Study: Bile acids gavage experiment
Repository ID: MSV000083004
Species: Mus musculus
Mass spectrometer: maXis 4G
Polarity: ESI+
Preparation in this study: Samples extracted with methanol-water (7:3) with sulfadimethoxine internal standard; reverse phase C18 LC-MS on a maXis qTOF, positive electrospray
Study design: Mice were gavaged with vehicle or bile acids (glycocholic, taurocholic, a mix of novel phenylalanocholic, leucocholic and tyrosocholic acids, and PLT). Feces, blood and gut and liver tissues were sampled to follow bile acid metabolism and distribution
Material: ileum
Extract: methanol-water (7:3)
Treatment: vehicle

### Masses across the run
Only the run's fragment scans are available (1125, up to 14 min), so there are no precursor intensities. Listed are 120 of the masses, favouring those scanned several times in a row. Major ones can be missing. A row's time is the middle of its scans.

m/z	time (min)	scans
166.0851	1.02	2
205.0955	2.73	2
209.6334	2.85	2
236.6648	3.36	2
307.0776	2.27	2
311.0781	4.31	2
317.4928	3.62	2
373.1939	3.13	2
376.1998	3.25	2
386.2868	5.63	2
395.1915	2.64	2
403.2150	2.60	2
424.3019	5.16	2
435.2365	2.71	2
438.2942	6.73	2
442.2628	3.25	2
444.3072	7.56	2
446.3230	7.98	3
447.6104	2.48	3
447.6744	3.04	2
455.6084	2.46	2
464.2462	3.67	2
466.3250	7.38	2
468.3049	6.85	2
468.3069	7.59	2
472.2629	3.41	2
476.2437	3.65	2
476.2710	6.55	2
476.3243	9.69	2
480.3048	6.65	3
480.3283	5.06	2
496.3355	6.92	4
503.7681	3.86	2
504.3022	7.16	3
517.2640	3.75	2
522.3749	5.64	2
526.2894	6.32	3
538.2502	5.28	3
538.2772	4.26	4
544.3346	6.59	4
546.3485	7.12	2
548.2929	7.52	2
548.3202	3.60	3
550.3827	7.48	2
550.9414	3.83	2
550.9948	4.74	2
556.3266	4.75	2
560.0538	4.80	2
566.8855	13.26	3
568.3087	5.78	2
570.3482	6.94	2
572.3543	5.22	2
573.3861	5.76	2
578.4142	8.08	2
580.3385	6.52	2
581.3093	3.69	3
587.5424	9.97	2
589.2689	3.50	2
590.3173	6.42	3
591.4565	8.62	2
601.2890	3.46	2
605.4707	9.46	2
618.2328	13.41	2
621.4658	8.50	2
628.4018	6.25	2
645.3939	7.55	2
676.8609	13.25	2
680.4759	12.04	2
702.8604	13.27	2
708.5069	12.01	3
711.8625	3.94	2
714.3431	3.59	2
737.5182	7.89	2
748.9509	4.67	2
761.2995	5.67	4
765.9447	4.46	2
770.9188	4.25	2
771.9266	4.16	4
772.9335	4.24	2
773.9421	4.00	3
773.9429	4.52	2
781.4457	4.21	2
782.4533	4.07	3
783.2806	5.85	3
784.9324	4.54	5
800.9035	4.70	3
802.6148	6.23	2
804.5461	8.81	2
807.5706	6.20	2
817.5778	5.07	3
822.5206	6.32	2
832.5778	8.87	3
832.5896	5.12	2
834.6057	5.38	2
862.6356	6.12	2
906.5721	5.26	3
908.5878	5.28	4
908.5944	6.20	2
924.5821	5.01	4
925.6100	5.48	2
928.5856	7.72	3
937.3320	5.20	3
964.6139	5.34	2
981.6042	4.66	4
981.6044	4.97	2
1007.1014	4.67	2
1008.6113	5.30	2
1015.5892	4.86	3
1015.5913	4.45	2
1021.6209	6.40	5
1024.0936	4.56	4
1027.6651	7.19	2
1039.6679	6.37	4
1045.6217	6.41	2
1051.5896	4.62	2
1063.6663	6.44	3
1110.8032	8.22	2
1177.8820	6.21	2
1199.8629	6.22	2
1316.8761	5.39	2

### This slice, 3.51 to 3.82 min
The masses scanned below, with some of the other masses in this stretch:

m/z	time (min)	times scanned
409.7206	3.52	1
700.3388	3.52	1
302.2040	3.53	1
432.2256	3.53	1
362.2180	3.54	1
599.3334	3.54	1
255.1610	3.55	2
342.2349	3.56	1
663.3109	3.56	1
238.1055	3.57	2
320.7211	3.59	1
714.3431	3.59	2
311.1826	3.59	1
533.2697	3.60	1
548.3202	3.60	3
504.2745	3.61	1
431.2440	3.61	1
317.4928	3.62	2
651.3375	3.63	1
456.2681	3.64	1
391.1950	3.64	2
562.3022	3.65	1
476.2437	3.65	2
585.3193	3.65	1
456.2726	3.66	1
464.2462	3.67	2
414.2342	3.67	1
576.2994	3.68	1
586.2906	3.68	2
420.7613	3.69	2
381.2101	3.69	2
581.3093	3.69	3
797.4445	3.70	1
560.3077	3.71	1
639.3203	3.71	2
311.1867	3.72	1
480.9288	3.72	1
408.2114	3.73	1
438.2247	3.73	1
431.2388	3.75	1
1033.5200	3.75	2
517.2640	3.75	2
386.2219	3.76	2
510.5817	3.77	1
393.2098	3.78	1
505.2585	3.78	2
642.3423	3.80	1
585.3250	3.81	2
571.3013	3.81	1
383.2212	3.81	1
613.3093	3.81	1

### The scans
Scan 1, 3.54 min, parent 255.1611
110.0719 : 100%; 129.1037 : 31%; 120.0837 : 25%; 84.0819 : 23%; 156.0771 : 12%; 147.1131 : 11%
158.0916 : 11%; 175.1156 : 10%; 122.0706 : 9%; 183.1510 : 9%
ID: By mass alone: 122.0706 C6H8N3+. Formula: undetermined. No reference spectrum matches.

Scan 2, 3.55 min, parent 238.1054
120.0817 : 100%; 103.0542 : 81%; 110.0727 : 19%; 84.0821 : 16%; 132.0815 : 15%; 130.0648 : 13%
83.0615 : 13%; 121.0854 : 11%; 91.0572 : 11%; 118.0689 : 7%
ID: Likely formula C12H15NO4 ([M+H]+, ion C12H16NO4+).

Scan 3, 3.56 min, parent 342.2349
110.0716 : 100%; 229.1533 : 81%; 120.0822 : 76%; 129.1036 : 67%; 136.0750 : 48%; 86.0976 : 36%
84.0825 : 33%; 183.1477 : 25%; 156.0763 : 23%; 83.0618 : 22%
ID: Ion formula probably C17H32N3O4+. This scan alone may not settle the call.

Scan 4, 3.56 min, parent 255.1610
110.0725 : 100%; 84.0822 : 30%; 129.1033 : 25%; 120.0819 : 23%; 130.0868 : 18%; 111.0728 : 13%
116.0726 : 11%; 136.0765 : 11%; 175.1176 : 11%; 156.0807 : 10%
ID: By mass alone: 156.0807 C11H10N+. Formula: undetermined. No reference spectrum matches.

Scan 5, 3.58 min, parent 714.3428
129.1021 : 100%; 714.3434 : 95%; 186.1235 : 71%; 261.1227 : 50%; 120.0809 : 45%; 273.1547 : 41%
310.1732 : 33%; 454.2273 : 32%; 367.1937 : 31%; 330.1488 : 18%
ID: By mass alone: 129.1021 C6H13N2O+, 120.0809 C8H10N+. Formula: undetermined. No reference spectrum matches.

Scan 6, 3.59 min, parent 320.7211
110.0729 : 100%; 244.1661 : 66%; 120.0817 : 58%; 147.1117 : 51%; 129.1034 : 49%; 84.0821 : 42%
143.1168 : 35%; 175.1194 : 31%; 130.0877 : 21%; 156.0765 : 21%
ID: Formula: undetermined. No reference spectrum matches.

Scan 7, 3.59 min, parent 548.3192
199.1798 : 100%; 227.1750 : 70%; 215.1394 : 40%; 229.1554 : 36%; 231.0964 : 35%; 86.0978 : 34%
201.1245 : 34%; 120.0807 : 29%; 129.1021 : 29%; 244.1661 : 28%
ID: By mass alone: 129.1021 C6H13N2O+, 120.0807 C8H10N+. Formula: undetermined. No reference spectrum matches.

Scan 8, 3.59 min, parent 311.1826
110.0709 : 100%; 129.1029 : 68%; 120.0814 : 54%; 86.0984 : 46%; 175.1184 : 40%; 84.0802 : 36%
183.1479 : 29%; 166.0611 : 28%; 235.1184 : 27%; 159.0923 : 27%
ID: By mass alone: 110.0709 C5H8N3+, 84.0802 C5H10N+. Formula: undetermined. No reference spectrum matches.

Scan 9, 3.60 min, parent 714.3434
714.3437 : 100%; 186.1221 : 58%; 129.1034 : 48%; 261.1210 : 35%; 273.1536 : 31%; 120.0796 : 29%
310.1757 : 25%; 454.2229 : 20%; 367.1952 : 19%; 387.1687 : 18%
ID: Formula: undetermined. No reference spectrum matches.

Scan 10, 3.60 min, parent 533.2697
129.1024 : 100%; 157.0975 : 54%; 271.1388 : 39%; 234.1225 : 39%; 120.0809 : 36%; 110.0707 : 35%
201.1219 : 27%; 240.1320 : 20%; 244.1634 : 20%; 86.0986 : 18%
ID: By mass alone: 129.1024 C6H13N2O+, 120.0809 C8H10N+, 110.0707 C5H8N3+. Formula: undetermined. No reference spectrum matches.

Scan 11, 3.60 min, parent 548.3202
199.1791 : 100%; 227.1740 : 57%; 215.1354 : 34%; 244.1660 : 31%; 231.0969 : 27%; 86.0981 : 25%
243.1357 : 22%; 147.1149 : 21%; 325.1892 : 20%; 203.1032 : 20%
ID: Formula: undetermined. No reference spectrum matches.

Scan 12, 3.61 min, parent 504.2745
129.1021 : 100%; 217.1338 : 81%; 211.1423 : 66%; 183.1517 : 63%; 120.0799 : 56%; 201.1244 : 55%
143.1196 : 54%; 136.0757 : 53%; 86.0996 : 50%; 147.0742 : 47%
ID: By mass alone: 136.0757 C8H10NO+, 129.1021 C6H13N2O+, 120.0799 C8H10N+. Formula: undetermined. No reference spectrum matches.

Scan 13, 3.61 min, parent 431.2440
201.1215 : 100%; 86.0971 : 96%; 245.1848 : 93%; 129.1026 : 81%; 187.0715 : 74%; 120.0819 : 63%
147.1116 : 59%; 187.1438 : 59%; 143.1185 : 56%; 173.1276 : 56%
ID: By mass alone: 129.1026 C6H13N2O+. Formula: undetermined. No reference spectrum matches.

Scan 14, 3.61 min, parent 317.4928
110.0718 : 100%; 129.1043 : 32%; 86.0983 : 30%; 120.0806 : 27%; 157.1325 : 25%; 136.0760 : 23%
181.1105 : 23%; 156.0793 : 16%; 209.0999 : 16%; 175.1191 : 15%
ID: Formula: undetermined. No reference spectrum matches.

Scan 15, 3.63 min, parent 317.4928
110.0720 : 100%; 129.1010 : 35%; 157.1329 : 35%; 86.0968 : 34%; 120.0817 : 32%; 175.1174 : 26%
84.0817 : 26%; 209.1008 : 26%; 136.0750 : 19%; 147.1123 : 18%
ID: By mass alone: 86.0968 C5H12N+. Formula: undetermined. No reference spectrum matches.

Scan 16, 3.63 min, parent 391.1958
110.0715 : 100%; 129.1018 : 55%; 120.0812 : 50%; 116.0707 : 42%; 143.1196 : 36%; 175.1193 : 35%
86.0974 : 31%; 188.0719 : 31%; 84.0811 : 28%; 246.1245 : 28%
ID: By mass alone: 120.0812 C8H10N+, 116.0707 C5H10NO2+, 84.0811 C5H10N+. Formula: undetermined. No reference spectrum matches.

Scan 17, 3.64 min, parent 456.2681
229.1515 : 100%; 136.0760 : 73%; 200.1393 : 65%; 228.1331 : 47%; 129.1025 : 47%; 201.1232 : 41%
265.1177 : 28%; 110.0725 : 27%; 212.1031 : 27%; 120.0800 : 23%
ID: By mass alone: 136.0760 C8H10NO+, 129.1025 C6H13N2O+, 120.0800 C8H10N+. Formula: undetermined. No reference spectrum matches.

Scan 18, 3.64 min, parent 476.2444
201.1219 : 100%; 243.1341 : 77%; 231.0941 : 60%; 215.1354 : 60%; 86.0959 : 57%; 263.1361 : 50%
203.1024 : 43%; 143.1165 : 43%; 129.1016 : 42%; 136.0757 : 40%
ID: By mass alone: 136.0757 C8H10NO+, 86.0959 C5H12N+. Formula: undetermined. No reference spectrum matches.

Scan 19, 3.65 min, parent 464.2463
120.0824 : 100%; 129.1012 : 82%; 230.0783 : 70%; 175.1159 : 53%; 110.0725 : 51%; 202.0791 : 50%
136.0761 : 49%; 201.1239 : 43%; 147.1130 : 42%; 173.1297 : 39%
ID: By mass alone: 147.1130 C6H15N2O2+, 136.0761 C8H10NO+. Formula: undetermined. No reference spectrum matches.

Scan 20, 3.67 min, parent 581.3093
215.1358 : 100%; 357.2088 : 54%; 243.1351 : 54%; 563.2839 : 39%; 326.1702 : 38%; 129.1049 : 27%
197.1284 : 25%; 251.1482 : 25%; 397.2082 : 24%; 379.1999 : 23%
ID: Formula: undetermined. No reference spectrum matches.

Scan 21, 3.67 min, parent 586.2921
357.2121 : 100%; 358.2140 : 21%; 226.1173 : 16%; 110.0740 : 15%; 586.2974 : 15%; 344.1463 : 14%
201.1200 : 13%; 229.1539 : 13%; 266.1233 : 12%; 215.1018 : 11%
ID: Formula: undetermined. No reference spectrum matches.

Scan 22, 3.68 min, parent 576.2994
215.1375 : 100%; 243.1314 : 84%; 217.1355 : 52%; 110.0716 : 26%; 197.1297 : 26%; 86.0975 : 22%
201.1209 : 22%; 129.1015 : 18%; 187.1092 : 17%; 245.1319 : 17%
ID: Likely formula C25H45N5O8S ([M+H]+, ion C25H46N5O8S+).
Annotated peaks: 243.1314 C9H17N5O3+• | 187.1092 C11H13N3+• | 129.1015 C6H13N2O+ | 110.0716 C5H8N3+

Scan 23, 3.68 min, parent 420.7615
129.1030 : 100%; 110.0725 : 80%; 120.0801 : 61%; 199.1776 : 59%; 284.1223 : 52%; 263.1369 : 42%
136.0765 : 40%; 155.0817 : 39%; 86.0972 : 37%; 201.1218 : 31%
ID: By mass alone: 120.0801 C8H10N+. Formula: undetermined. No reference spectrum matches.

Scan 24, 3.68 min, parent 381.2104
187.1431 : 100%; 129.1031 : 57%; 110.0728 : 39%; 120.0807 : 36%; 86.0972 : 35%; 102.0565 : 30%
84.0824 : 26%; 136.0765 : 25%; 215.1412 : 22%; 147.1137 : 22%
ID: Ion formula probably C18H29N4O5+.
Candidates for C18H28N4O5 [M+H]+, with the chance of each: tyrosylalanyllysine, CC(NC(=O)C(N)Cc1ccc(O)cc1)C(=O)NC(CCCCN)C(=O)O (8%) | Ala-Tyr-Lys, CC(N)C(=O)NC(Cc1ccc(O)cc1)C(=O)NC(CCCCN)C(=O)O (7%) | serylphenylalanyllysine, NCCCCC(NC(=O)C(Cc1ccccc1)NC(=O)C(N)CO)C(=O)O (7%) | Phe-Lys-Ser, NCCCCC(NC(=O)C(N)Cc1ccccc1)C(=O)NC(CO)C(=O)O (4%) | something else (74%)
Annotated peaks: 215.1412 C13H17N3+• | 187.1431 C9H19N2O2+ | 120.0807 C8H10N+ | 86.0972 C5H12N+

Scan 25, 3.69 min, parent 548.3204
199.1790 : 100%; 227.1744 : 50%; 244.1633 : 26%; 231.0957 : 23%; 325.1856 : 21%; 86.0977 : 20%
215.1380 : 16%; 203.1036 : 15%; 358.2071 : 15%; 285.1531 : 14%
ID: Ion formula probably C27H50NO8S+. This spectrum alone may not be enough to confirm it. Much of the strong signal is not assigned to this ion.

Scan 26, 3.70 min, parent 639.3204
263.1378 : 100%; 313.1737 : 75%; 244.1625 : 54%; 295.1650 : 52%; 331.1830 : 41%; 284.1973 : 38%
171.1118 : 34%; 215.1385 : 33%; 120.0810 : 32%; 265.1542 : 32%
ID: Ion formula probably C30H47N4O11+. This scan alone may not settle the call.
Candidates for C30H46N4O11 [M+H]+, with the chance of each: CC(C)CC(NC(=O)C(NCC(=O)C(O)C(O)C(O)CO)C(C)O)C(=O)NC(Cc1ccccc1)C(=O)N1CCCC1C(=O)O (in silico) (6%) | CCC(C)C(NC(=O)C(NCC(=O)C(O)C(O)C(O)CO)C(C)O)C(=O)NC(Cc1ccccc1)C(=O)N1CCCC1C(=O)O (in silico) (5%) | something else (89%)
Annotated peaks: 331.1830 C10H27N4O8+ | 295.1650 C15H23N2O4+ | 284.1973 C14H26N3O3+ | 265.1542 C14H21N2O3+ | 263.1378 C14H19N2O3+ | 215.1385 C10H19N2O3+ | 171.1118 C8H15N2O2+ | 120.0810 C8H10N+

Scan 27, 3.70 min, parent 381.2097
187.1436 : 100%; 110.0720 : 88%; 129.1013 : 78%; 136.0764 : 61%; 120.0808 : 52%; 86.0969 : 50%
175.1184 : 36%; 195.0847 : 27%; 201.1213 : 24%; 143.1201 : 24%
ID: Ion formula probably C18H29N4O5+. This scan alone may not settle the call.
Candidates for C18H28N4O5 [M+H]+, with the chance of each: tyrosylalanyllysine, CC(NC(=O)C(N)Cc1ccc(O)cc1)C(=O)NC(CCCCN)C(=O)O (5%) | Ala-Tyr-Lys, CC(N)C(=O)NC(Cc1ccc(O)cc1)C(=O)NC(CCCCN)C(=O)O (4%) | serylphenylalanyllysine, NCCCCC(NC(=O)C(Cc1ccccc1)NC(=O)C(N)CO)C(=O)O (4%) | something else (87%)
Annotated peaks: 187.1436 C9H19N2O2+ | 175.1184 C6H15N4O2+ | 136.0764 C8H10NO+ | 129.1013 C6H13N2O+ | 120.0808 C8H10N+ | 86.0969 C5H12N+

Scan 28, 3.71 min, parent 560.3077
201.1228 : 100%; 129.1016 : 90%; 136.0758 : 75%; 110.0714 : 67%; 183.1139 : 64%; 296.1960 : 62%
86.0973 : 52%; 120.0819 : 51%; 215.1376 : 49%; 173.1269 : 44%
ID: By mass alone: 136.0758 C8H10NO+. Formula: undetermined. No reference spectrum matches.

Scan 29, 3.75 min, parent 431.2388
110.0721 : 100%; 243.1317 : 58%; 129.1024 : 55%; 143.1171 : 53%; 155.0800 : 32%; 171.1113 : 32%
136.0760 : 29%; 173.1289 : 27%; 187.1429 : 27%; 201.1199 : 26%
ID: By mass alone: 136.0760 C8H10NO+, 129.1024 C6H13N2O+. Formula: undetermined. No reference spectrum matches.

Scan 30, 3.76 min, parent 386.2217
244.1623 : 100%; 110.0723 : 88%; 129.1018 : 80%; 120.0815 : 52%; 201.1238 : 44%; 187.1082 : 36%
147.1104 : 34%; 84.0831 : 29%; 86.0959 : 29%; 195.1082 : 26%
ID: By mass alone: 86.0959 C5H12N+. Formula: undetermined. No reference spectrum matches.

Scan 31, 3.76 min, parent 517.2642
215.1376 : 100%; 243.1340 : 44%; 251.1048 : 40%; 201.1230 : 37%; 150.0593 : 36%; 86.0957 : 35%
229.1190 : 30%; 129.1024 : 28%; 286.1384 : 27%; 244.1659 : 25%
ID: By mass alone: 129.1024 C6H13N2O+, 86.0957 C5H12N+. Formula: undetermined. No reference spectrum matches.

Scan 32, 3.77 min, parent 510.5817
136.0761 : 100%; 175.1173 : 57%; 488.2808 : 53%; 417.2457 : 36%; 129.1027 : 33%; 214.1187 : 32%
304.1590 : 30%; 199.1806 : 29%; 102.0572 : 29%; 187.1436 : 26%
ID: By mass alone: 136.0761 C8H10NO+, 129.1027 C6H13N2O+. Formula: undetermined. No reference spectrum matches.

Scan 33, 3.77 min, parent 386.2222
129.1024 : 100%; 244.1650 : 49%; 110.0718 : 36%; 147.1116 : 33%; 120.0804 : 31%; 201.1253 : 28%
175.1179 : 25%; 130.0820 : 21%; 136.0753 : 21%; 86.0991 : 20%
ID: By mass alone: 136.0753 C8H10NO+, 129.1024 C6H13N2O+, 120.0804 C8H10N+. Formula: undetermined. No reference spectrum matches.

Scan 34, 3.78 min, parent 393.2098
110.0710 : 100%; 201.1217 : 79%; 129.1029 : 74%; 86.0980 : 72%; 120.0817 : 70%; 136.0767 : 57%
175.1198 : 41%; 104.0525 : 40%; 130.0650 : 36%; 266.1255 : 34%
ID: Ion formula probably C19H29N4O5+.

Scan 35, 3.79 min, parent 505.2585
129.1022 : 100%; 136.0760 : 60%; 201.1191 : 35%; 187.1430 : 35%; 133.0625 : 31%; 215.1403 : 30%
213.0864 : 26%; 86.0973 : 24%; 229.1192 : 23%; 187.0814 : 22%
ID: By mass alone: 136.0760 C8H10NO+, 129.1022 C6H13N2O+. Formula: undetermined. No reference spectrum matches.

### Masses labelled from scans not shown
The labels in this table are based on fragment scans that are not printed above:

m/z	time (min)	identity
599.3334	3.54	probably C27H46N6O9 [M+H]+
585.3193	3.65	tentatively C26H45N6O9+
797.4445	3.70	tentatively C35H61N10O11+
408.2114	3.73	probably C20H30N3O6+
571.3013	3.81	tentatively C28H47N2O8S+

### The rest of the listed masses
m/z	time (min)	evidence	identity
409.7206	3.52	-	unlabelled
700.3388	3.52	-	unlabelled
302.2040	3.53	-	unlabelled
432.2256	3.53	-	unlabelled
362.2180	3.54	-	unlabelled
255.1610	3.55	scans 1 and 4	unlabelled
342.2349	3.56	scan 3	tentatively C17H32N3O4+
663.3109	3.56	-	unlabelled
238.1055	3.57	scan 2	probably C12H15NO4 [M+H]+
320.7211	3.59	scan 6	unlabelled
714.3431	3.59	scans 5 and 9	unlabelled
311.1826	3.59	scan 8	unlabelled
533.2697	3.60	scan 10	unlabelled
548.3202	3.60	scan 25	tentatively C27H50NO8S+ (the spectrum may be mixed)
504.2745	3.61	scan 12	unlabelled
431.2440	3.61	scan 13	unlabelled
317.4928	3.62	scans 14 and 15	unlabelled
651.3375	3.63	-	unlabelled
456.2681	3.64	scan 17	unlabelled
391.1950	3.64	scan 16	unlabelled
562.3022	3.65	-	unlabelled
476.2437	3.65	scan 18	unlabelled
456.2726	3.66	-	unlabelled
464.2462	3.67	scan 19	unlabelled
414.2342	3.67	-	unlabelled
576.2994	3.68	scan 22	probably C25H45N5O8S [M+H]+
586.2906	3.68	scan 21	unlabelled
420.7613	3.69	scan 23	unlabelled
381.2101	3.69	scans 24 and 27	tentatively C18H29N4O5+
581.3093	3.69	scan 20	unlabelled
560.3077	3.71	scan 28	unlabelled
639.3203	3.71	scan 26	tentatively C30H47N4O11+
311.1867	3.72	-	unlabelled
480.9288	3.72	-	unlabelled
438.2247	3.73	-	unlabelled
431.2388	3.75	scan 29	unlabelled
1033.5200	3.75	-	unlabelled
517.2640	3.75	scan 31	unlabelled
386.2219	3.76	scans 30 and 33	unlabelled
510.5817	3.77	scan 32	unlabelled
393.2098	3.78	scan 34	tentatively C19H29N4O5+
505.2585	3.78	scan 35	unlabelled
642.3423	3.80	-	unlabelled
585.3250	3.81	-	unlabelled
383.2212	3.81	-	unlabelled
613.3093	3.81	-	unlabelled